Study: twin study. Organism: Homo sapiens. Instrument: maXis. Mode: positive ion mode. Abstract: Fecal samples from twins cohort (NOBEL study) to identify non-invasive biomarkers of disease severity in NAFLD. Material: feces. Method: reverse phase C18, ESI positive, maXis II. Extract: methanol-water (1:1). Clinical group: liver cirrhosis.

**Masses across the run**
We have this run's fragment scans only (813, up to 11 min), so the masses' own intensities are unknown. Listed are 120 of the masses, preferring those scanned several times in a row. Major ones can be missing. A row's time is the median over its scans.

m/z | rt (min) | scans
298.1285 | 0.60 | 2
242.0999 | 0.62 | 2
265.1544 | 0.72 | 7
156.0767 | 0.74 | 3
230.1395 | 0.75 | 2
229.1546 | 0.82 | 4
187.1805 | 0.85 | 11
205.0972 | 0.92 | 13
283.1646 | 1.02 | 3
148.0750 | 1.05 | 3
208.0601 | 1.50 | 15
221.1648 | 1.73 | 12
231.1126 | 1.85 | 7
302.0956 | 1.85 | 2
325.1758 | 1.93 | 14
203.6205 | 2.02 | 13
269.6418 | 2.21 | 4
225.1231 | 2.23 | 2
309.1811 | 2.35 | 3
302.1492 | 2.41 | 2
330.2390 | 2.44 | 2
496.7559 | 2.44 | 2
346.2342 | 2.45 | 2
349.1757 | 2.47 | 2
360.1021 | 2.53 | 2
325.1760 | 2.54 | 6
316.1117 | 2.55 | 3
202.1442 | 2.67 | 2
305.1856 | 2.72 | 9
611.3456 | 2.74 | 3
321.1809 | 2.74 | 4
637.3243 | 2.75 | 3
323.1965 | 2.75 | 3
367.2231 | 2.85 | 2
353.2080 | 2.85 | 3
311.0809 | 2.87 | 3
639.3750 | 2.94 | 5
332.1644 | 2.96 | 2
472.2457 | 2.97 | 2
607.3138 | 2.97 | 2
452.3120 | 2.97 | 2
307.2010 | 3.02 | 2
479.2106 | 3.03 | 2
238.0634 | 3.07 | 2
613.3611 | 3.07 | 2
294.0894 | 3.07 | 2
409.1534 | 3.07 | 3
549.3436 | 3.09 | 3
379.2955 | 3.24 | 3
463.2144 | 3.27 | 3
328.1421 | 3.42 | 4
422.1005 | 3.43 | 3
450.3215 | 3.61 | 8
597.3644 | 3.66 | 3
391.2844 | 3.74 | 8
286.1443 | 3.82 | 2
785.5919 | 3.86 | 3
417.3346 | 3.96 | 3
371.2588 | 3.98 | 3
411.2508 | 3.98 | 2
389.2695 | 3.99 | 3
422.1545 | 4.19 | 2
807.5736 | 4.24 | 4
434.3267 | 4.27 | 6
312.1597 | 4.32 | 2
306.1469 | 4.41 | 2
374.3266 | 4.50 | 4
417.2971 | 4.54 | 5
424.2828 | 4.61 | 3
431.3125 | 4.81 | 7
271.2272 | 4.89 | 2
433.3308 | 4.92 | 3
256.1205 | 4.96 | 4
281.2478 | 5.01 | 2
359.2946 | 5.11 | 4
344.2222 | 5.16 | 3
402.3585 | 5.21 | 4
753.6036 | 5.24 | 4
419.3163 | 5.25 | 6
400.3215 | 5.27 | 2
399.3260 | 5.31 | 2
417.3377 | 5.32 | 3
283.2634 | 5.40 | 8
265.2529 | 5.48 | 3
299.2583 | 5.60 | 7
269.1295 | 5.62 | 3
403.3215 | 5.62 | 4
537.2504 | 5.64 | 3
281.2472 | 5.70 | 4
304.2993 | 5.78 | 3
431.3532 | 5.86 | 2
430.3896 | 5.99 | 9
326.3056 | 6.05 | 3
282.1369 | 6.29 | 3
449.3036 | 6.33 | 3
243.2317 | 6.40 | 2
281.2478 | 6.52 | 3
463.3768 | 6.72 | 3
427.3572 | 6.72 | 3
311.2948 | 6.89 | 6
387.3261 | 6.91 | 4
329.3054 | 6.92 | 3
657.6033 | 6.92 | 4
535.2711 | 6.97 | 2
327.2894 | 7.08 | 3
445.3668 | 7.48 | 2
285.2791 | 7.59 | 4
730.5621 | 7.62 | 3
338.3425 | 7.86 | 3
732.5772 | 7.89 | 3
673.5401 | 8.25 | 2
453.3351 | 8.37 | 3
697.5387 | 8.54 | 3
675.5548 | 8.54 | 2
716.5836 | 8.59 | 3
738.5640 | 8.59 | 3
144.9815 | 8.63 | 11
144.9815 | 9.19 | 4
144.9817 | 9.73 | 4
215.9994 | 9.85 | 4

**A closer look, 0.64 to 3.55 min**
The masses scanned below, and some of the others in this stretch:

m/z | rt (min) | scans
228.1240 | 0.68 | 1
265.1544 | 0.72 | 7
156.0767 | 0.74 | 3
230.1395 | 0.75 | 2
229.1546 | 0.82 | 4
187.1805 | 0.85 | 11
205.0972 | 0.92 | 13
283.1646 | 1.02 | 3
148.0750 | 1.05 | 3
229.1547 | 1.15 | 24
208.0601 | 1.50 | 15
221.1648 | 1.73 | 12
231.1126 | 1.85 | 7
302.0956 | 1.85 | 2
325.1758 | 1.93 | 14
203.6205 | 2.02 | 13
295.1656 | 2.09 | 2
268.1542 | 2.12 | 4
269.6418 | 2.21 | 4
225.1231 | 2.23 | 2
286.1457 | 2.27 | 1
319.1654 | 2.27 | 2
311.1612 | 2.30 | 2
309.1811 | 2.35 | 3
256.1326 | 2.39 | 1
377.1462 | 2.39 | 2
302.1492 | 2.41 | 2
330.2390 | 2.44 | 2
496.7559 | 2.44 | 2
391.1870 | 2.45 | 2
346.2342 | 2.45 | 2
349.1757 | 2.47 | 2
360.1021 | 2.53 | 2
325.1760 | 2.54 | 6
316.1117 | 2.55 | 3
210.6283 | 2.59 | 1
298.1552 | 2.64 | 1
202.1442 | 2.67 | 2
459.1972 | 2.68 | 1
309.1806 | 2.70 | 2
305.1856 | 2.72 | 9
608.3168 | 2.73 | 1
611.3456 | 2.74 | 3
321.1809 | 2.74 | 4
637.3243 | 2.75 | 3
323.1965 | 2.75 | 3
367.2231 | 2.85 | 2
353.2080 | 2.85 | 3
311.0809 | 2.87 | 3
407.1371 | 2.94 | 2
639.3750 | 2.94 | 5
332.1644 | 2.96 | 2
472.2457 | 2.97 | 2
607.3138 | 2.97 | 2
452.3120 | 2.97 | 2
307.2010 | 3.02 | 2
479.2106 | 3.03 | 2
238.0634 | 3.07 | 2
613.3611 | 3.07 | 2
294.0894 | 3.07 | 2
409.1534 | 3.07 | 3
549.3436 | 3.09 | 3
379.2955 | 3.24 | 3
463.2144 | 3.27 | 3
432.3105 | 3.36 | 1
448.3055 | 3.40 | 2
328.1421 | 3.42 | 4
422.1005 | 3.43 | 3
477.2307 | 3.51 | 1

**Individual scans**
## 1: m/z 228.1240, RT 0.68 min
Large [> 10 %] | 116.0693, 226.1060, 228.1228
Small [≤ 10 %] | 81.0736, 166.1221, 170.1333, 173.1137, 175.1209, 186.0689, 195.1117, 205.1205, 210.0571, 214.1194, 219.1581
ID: Composition C11H18NO4+; not identified further. A better scan would help confirm this.

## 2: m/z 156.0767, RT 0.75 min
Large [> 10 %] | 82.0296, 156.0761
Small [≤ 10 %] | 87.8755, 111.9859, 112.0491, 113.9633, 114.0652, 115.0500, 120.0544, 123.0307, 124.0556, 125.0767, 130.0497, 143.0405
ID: Ion formula probably C6H10N3O2+. A better scan would help confirm this.

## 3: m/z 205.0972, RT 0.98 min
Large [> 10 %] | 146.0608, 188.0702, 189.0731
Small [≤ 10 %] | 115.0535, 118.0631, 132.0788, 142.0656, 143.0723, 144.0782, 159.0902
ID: Neutral formula C11H12N2O2 ([M+H]+); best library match Tryptophan, SMILES NC(Cc1c[nH]c2ccccc12)C(=O)O. Ambiguous: O=C(O)CNCc1c[nH]c2ccccc12 fits too.
Assigned peaks:
- 188.0702 = C11H10NO2+ (loss of NH3)

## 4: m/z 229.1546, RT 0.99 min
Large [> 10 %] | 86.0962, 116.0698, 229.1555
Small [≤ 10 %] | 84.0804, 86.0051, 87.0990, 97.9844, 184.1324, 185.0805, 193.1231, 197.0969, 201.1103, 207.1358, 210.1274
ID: Likely formula C11H20N2O3 ([M+H]+, ion C11H21N2O3+). Class: Carboxylic acids and derivatives.
Assigned peaks:
- 84.0804 = C5H10N+ (loss of C6H11NO3)
- 86.0962 = C5H12N+ (loss of C6H9NO3)
- 116.0698 = C5H10NO2+ (loss of C6H11NO)
- 184.1324 = C10H18NO2+ (loss of CH3NO)
- 229.1555 = precursor
Possible structures for C11H20N2O3 [M+H]+ (probability):
- 19% H-Ile-Pro-OH, CCC(C)C(N)C(=O)N1CCCC1C(=O)O
- 14% Leucylproline, CC(C)CC(N)C(=O)N1CCCC1C(=O)O
- 67% none of these

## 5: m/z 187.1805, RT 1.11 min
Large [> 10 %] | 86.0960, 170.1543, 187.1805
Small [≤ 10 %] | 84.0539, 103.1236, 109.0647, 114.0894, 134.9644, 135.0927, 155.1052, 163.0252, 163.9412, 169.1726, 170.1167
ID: Likely formula C10H22N2O ([M+H]+, ion C10H23N2O+).
Assigned peaks:
- 86.0960 = C5H12N+ (loss of C5H11NO)
- 103.1236 = C5H15N2+ (loss of C5H8O)
- 170.1543 = C10H20NO+ (loss of NH3)
- 187.1805 = precursor
Possible structures for C10H22N2O [M+H]+ (probability):
- 7% C5:0 Cadaverine, CCCCC(=O)NCCCCCN (in silico)
- 4% N-(3-aminopropyl)heptanamide, CCCCCCC(=O)NCCCN (in silico)
- 89% none of these

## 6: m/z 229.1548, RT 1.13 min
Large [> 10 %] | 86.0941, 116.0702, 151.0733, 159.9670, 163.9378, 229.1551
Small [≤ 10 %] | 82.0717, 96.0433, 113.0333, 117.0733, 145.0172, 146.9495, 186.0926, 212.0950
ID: Likely formula C11H20N2O3 ([M+H]+, ion C11H21N2O3+). Class: Carboxylic acids and derivatives.
Assigned peaks:
- 96.0433 = C5H6NO+ (loss of C6H15NO2)
- 113.0333 = C4H5N2O2+ (loss of C7H16O)
- 116.0702 = C5H10NO2+ (loss of C6H11NO)
- 229.1551 = precursor
Possible structures for C11H20N2O3 [M+H]+ (probability):
- 20% H-Ile-Pro-OH, CCC(C)C(N)C(=O)N1CCCC1C(=O)O
- 3% Leucylproline, CC(C)CC(N)C(=O)N1CCCC1C(=O)O
- 77% none of these

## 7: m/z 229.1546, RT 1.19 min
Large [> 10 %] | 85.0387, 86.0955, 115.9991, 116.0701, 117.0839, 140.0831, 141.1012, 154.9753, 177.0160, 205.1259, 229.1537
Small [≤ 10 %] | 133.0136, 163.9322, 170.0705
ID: Likely formula C11H20N2O3 ([M+H]+, ion C11H21N2O3+).
Assigned peaks:
- 85.0387 = C3H5N2O+ (loss of C8H16O2)
- 86.0955 = C5H12N+ (loss of C6H9NO3)
- 116.0701 = C5H10NO2+ (loss of C6H11NO)
- 141.1012 = C7H13N2O+ (loss of C4H8O2)
- 229.1537 = precursor
Possible structures for C11H20N2O3 [M+H]+ (probability):
- 12% H-Ile-Pro-OH, CCC(C)C(N)C(=O)N1CCCC1C(=O)O
- 11% Leucylproline, CC(C)CC(N)C(=O)N1CCCC1C(=O)O
- 77% none of these

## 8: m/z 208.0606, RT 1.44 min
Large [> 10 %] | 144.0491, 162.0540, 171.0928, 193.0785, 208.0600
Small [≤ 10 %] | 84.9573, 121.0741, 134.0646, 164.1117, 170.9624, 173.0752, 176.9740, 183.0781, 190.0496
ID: Composition C10H10NO4+; not identified further.
Assigned peaks:
- 162.0540 = C9H8NO2+ (loss of CH2O2)
- 190.0496 = C10H8NO3+ (loss of H2O)
- 208.0600 = precursor

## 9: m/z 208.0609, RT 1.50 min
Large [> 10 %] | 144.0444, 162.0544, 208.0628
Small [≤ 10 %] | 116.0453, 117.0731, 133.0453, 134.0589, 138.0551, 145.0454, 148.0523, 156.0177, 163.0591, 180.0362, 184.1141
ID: Likely formula C10H9NO4 ([M+H]+, ion C10H10NO4+). Class: Indoles and derivatives.
Assigned peaks:
- 134.0589 = C8H8NO+ (loss of C2H2O3)
- 138.0551 = C7H8NO2+ (loss of C3H2O2)
- 144.0444 = C9H6NO+ (loss of CH2O2 + H2O)
- 162.0544 = C9H8NO2+ (loss of CH2O2)
Possible structures for C10H9NO4 [M+H]+ (probability):
- 14% 2-(7-hydroxy-2-oxo-1,3-dihydroindol-3-yl)acetic acid, O=C(O)CC1C(=O)Nc2c(O)cccc21
- 5% 2-(6-hydroxy-2-oxo-1,3-dihydroindol-3-yl)acetic acid, O=C(O)CC1C(=O)Nc2cc(O)ccc21
- 3% 2-(5-hydroxy-2-oxo-1,3-dihydroindol-3-yl)acetic acid, O=C(O)CC1C(=O)Nc2ccc(O)cc21 (in silico)
- 78% none of these

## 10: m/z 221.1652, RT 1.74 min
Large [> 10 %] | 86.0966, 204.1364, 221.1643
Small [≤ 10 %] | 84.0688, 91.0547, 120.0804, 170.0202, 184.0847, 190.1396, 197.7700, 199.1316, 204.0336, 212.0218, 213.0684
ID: Composition C13H21N2O+; not identified further. A better scan would help confirm this.

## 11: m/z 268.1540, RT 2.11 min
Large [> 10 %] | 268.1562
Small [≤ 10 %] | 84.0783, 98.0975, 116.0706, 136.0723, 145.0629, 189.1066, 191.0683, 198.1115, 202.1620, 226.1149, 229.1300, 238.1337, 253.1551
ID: By mass alone: 116.0706 C5H10NO2+.

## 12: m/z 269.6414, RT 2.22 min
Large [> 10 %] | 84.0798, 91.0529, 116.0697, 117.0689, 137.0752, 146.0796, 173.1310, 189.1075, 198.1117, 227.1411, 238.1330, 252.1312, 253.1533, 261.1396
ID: Unknown.

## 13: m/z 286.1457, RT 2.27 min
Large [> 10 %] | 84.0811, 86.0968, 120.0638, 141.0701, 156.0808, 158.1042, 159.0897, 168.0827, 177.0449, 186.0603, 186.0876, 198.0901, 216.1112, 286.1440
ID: By mass alone: 156.0808 C11H10N+, 141.0701 C11H9+, 86.0968 C5H12N+, 84.0811 C5H10N+. Possible markers: 86.0968 (leucine or isoleucine immonium), 84.0811 (lysine or pipecolate immonium).

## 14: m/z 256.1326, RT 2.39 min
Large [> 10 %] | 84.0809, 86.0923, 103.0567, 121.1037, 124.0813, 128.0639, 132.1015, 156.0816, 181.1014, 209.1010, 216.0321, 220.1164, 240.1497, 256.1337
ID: Mass differences fit C2H5NO2 to 181.1014. By mass alone: 132.1015 C6H14NO2+, 84.0809 C5H10N+. Possible markers: 84.0809 (lysine or pipecolate immonium).

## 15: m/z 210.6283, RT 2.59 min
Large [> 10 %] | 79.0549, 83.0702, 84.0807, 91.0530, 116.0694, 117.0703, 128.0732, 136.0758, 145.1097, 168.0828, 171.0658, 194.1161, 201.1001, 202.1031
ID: No annotation.

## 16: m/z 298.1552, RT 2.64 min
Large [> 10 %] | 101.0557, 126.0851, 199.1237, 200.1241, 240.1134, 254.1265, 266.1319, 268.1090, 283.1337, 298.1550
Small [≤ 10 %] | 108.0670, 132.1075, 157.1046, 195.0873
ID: Ion formula probably C17H20N3O2+.

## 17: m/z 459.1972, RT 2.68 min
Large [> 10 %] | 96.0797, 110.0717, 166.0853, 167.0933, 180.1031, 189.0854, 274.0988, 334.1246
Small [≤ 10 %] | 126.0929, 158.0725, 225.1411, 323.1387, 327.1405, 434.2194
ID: Unassigned.

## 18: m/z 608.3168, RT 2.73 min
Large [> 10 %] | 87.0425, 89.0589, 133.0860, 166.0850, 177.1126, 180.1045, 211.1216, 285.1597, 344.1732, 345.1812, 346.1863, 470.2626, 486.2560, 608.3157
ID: By mass alone: 133.0860 C6H13O3+, 89.0589 C4H9O2+. Possible markers: 133.0860 (polyethylene glycol unit), 89.0589 (polyethylene glycol unit).

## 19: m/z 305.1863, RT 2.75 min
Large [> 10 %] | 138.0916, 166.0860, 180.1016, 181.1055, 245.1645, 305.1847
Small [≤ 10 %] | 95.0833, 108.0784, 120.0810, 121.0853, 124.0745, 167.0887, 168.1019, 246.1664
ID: Composition C17H25N2O3+; not identified further.
Assigned peaks:
- 120.0810 = C8H10N+ (loss of C9H15NO3)
- 124.0745 = C7H10NO+ (loss of C10H15NO2)
- 138.0916 = C8H12NO+ (loss of C9H13NO2)
- 166.0860 = C9H12NO2+ (loss of C8H13NO)
- 168.1019 = C9H14NO2+ (loss of C8H11NO)
- 180.1016 = C10H14NO2+ (loss of C7H11NO)
- 245.1645 = C15H21N2O+ (loss of C2H4O2)
- 305.1847 = precursor

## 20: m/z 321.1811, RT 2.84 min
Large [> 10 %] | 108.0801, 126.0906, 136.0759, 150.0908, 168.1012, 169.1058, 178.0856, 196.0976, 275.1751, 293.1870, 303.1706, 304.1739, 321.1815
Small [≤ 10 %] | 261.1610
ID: Likely formula C17H24N2O4 ([M+H]+, ion C17H25N2O4+).
Assigned peaks:
- 108.0801 = C7H10N+
- 126.0906 = C7H12NO+ (loss of C10H13NO3)
- 136.0759 = C8H10NO+ (loss of C9H15NO3)
- 150.0908 = C9H12NO+ (loss of C8H13NO3)
- 168.1012 = C9H14NO2+ (loss of C8H11NO2)
- 178.0856 = C10H12NO2+ (loss of C7H13NO2)
- 275.1751 = C16H23N2O2+ (loss of CH2O2)
- 303.1706 = C17H23N2O3+ (loss of H2O)
- 321.1815 = precursor

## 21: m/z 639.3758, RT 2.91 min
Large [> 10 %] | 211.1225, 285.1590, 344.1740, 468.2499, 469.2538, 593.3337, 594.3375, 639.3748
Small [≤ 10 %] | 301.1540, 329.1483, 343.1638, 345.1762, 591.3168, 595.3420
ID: Likely formula C35H50N4O7 ([M+H]+, ion C35H51N4O7+). Class: Tetrapyrroles and derivatives.
Assigned peaks:
- 211.1225 = C14H15N2+
- 285.1590 = C17H21N2O2+
- 301.1540 = C17H21N2O3+
- 329.1483 = C18H21N2O4+
- 343.1638 = C19H23N2O4+
- 344.1740 = C22H22N3O+
- 591.3168 = C33H43N4O6+
- 593.3337 = C33H45N4O6+ (loss of C2H6O)
- 639.3748 = precursor

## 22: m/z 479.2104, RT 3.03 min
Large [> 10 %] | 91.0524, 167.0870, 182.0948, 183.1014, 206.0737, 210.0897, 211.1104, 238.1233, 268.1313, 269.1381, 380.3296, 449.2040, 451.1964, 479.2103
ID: No annotation.

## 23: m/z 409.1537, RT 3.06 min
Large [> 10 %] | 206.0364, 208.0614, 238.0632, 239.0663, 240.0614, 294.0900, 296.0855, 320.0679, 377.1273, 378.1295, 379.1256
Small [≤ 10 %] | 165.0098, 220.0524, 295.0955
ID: [M+H]+, C20H25ClN2O5, CCOC(=O)C1=C(COCCN)NC(C)=C(C(=O)OC)C1c1ccccc1Cl, amlodipine [level 2] The isomer CCOC(=O)C1=C(COCCN)N=C(C)C(C(=O)OC)C1c1ccccc1Cl fits about as well. Class: Pyridines and derivatives.
Assigned peaks:
- 165.0098 = C9H6ClO+
- 206.0364 = C11H9ClNO+
- 220.0524 = C12H11ClNO+ (loss of C8H15NO4)
- 238.0632 = C12H13ClNO2+ (loss of C8H13NO3)
- 294.0900 = C18H15ClN2+•
- 320.0679 = C16H15ClNO4+ (loss of C4H11NO)

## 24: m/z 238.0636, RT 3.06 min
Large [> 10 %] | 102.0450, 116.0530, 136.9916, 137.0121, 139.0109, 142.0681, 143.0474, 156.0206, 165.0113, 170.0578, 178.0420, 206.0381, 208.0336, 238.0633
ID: Ion formula probably C12H13ClNO2+. The call may need more than this one scan.

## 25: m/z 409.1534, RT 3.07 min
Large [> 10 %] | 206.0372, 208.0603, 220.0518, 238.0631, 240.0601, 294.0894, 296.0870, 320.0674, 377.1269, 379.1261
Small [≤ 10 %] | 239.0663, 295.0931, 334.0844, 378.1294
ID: amlodipine, C20H25ClN2O5, [M+H]+, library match (level 2). SMILES CCOC(=O)C1=C(COCCN)NC(C)=C(C(=O)OC)C1c1ccccc1Cl Could also be CCOC(=O)C1=C(COCCN)N=C(C)C(C(=O)OC)C1c1ccccc1Cl. Compound class: Organoheterocyclic compounds / Pyridines and derivatives.
Assigned peaks:
- 208.0603 = C10H10NO4+
- 220.0518 = C12H11ClNO+ (loss of C8H15NO4)
- 238.0631 = C12H13ClNO2+ (loss of C8H13NO3)
- 294.0894 = C15H17ClNO3+ (loss of C5H9NO2)
- 320.0674 = C16H15ClNO4+ (loss of C4H11NO)
- 334.0844 = C17H17ClNO4+ (loss of C3H9NO)
- 377.1269 = C19H22ClN2O4+ (loss of CH4O)

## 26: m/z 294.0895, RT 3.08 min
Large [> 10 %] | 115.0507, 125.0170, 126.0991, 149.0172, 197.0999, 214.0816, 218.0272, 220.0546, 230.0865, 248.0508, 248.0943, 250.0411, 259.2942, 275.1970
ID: Unassigned.

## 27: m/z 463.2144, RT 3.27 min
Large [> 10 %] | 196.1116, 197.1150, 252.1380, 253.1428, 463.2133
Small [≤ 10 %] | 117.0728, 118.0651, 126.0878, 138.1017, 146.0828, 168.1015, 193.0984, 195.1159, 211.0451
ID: [M+H]+ of C28H31ClN2O2: desmethyl loperamide, CNC(=O)C(CCN1CCC(O)(c2ccc(Cl)cc2)CC1)(c1ccccc1)c1ccccc1. Class: Benzene and substituted derivatives.
Assigned peaks:
- 118.0651 = C8H8N+
- 193.0984 = C9H18ClO2+
- 195.1159 = C15H15+
- 196.1116 = C14H14N+
- 252.1380 = C17H18NO+ (*CCC(C(=O)NC)(c1ccccc1)c1ccccc1)
- 463.2133 = precursor
Possible structures for C28H31ClN2O2 [M+H]+ (probability):
- 94% desmethyl loperamide, CNC(=O)C(CCN1CCC(O)(c2ccc(Cl)cc2)CC1)(c1ccccc1)c1ccccc1
- 6% none of these

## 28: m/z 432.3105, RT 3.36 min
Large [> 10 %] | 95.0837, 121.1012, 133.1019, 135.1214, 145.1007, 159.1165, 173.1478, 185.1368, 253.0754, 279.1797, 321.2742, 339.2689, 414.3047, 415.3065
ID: Composition C26H42NO4+; not identified further.

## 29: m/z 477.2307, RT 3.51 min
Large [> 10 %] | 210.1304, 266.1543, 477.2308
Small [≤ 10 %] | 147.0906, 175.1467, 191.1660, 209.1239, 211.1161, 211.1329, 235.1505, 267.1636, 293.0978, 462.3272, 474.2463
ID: [M+H]+ of C29H33ClN2O2; best candidate, uncertain: Loperamide, CN(C)C(=O)C(CCN1CCC(O)(c2ccc(Cl)cc2)CC1)(c1ccccc1)c1ccccc1. Class: Benzene and substituted derivatives.
Assigned peaks:
- 147.0906 = C9H11N2+
- 175.1467 = C13H19+
- 266.1543 = C18H20NO+
- 477.2308 = precursor
Possible structures for C29H33ClN2O2 [M+H]+ (probability):
- 56% Loperamide, CN(C)C(=O)C(CCN1CCC(O)(c2ccc(Cl)cc2)CC1)(c1ccccc1)c1ccccc1
- 44% none of these

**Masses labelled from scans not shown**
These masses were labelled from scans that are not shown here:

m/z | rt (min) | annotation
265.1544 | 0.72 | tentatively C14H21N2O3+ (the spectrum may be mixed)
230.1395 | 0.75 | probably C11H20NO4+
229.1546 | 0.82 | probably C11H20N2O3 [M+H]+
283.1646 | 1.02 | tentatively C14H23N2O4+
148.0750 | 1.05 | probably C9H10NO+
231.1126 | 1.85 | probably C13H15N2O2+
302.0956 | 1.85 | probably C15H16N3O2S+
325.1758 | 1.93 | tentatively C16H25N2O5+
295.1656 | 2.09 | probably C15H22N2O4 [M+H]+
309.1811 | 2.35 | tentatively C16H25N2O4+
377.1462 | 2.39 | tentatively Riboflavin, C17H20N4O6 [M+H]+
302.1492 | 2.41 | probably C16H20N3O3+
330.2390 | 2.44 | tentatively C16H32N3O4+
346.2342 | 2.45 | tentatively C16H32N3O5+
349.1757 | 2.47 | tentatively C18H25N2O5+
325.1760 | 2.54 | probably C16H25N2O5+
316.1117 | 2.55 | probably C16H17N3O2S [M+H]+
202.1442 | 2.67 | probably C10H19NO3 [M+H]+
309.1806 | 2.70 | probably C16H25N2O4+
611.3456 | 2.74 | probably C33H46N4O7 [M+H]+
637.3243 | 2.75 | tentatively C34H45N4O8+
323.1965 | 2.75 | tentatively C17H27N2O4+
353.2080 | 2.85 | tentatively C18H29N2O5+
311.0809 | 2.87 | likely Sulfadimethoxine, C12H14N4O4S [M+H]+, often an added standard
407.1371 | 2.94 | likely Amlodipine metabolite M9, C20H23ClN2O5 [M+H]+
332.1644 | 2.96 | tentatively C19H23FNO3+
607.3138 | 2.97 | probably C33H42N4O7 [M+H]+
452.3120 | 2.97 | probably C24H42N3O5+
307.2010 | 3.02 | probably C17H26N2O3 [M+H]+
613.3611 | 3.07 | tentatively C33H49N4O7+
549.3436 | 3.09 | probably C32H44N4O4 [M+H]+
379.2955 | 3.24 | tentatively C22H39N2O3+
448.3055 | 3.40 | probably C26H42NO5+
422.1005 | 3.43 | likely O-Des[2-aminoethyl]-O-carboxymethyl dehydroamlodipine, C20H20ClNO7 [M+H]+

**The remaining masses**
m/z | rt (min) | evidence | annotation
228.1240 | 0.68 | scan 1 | probably C11H18NO4+
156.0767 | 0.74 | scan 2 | tentatively C6H10N3O2+
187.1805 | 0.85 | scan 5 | probably C10H22N2O [M+H]+
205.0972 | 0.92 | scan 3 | putatively Tryptophan or an isomer, C11H12N2O2 [M+H]+
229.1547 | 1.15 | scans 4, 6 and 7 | probably C11H20N2O3 [M+H]+
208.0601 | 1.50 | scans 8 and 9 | probably C10H9NO4 [M+H]+
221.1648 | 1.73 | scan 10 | probably C13H21N2O+
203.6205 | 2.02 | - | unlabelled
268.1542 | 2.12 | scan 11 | unlabelled
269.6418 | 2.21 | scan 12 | unlabelled
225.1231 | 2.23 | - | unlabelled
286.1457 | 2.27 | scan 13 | unlabelled
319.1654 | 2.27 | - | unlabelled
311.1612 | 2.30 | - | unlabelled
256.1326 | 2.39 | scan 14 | unlabelled
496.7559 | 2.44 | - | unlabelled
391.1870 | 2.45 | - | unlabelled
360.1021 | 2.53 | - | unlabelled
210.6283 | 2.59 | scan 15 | unlabelled
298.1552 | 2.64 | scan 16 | tentatively C17H20N3O2+
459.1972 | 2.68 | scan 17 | unlabelled
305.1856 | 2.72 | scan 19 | C17H25N2O3+
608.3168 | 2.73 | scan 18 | unlabelled
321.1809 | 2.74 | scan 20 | probably C17H24N2O4 [M+H]+
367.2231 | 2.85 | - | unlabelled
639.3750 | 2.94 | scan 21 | probably C35H50N4O7 [M+H]+
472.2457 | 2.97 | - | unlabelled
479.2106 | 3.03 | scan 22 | unlabelled
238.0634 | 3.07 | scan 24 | tentatively C12H13ClNO2+
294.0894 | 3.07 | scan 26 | unlabelled
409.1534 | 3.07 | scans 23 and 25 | putatively amlodipine or an isomer, C20H25ClN2O5 [M+H]+
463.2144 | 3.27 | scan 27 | desmethyl loperamide, C28H31ClN2O2 [M+H]+
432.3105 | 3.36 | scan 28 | probably C26H42NO4+
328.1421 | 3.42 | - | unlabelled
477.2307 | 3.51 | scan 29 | tentatively Loperamide, C29H33ClN2O2 [M+H]+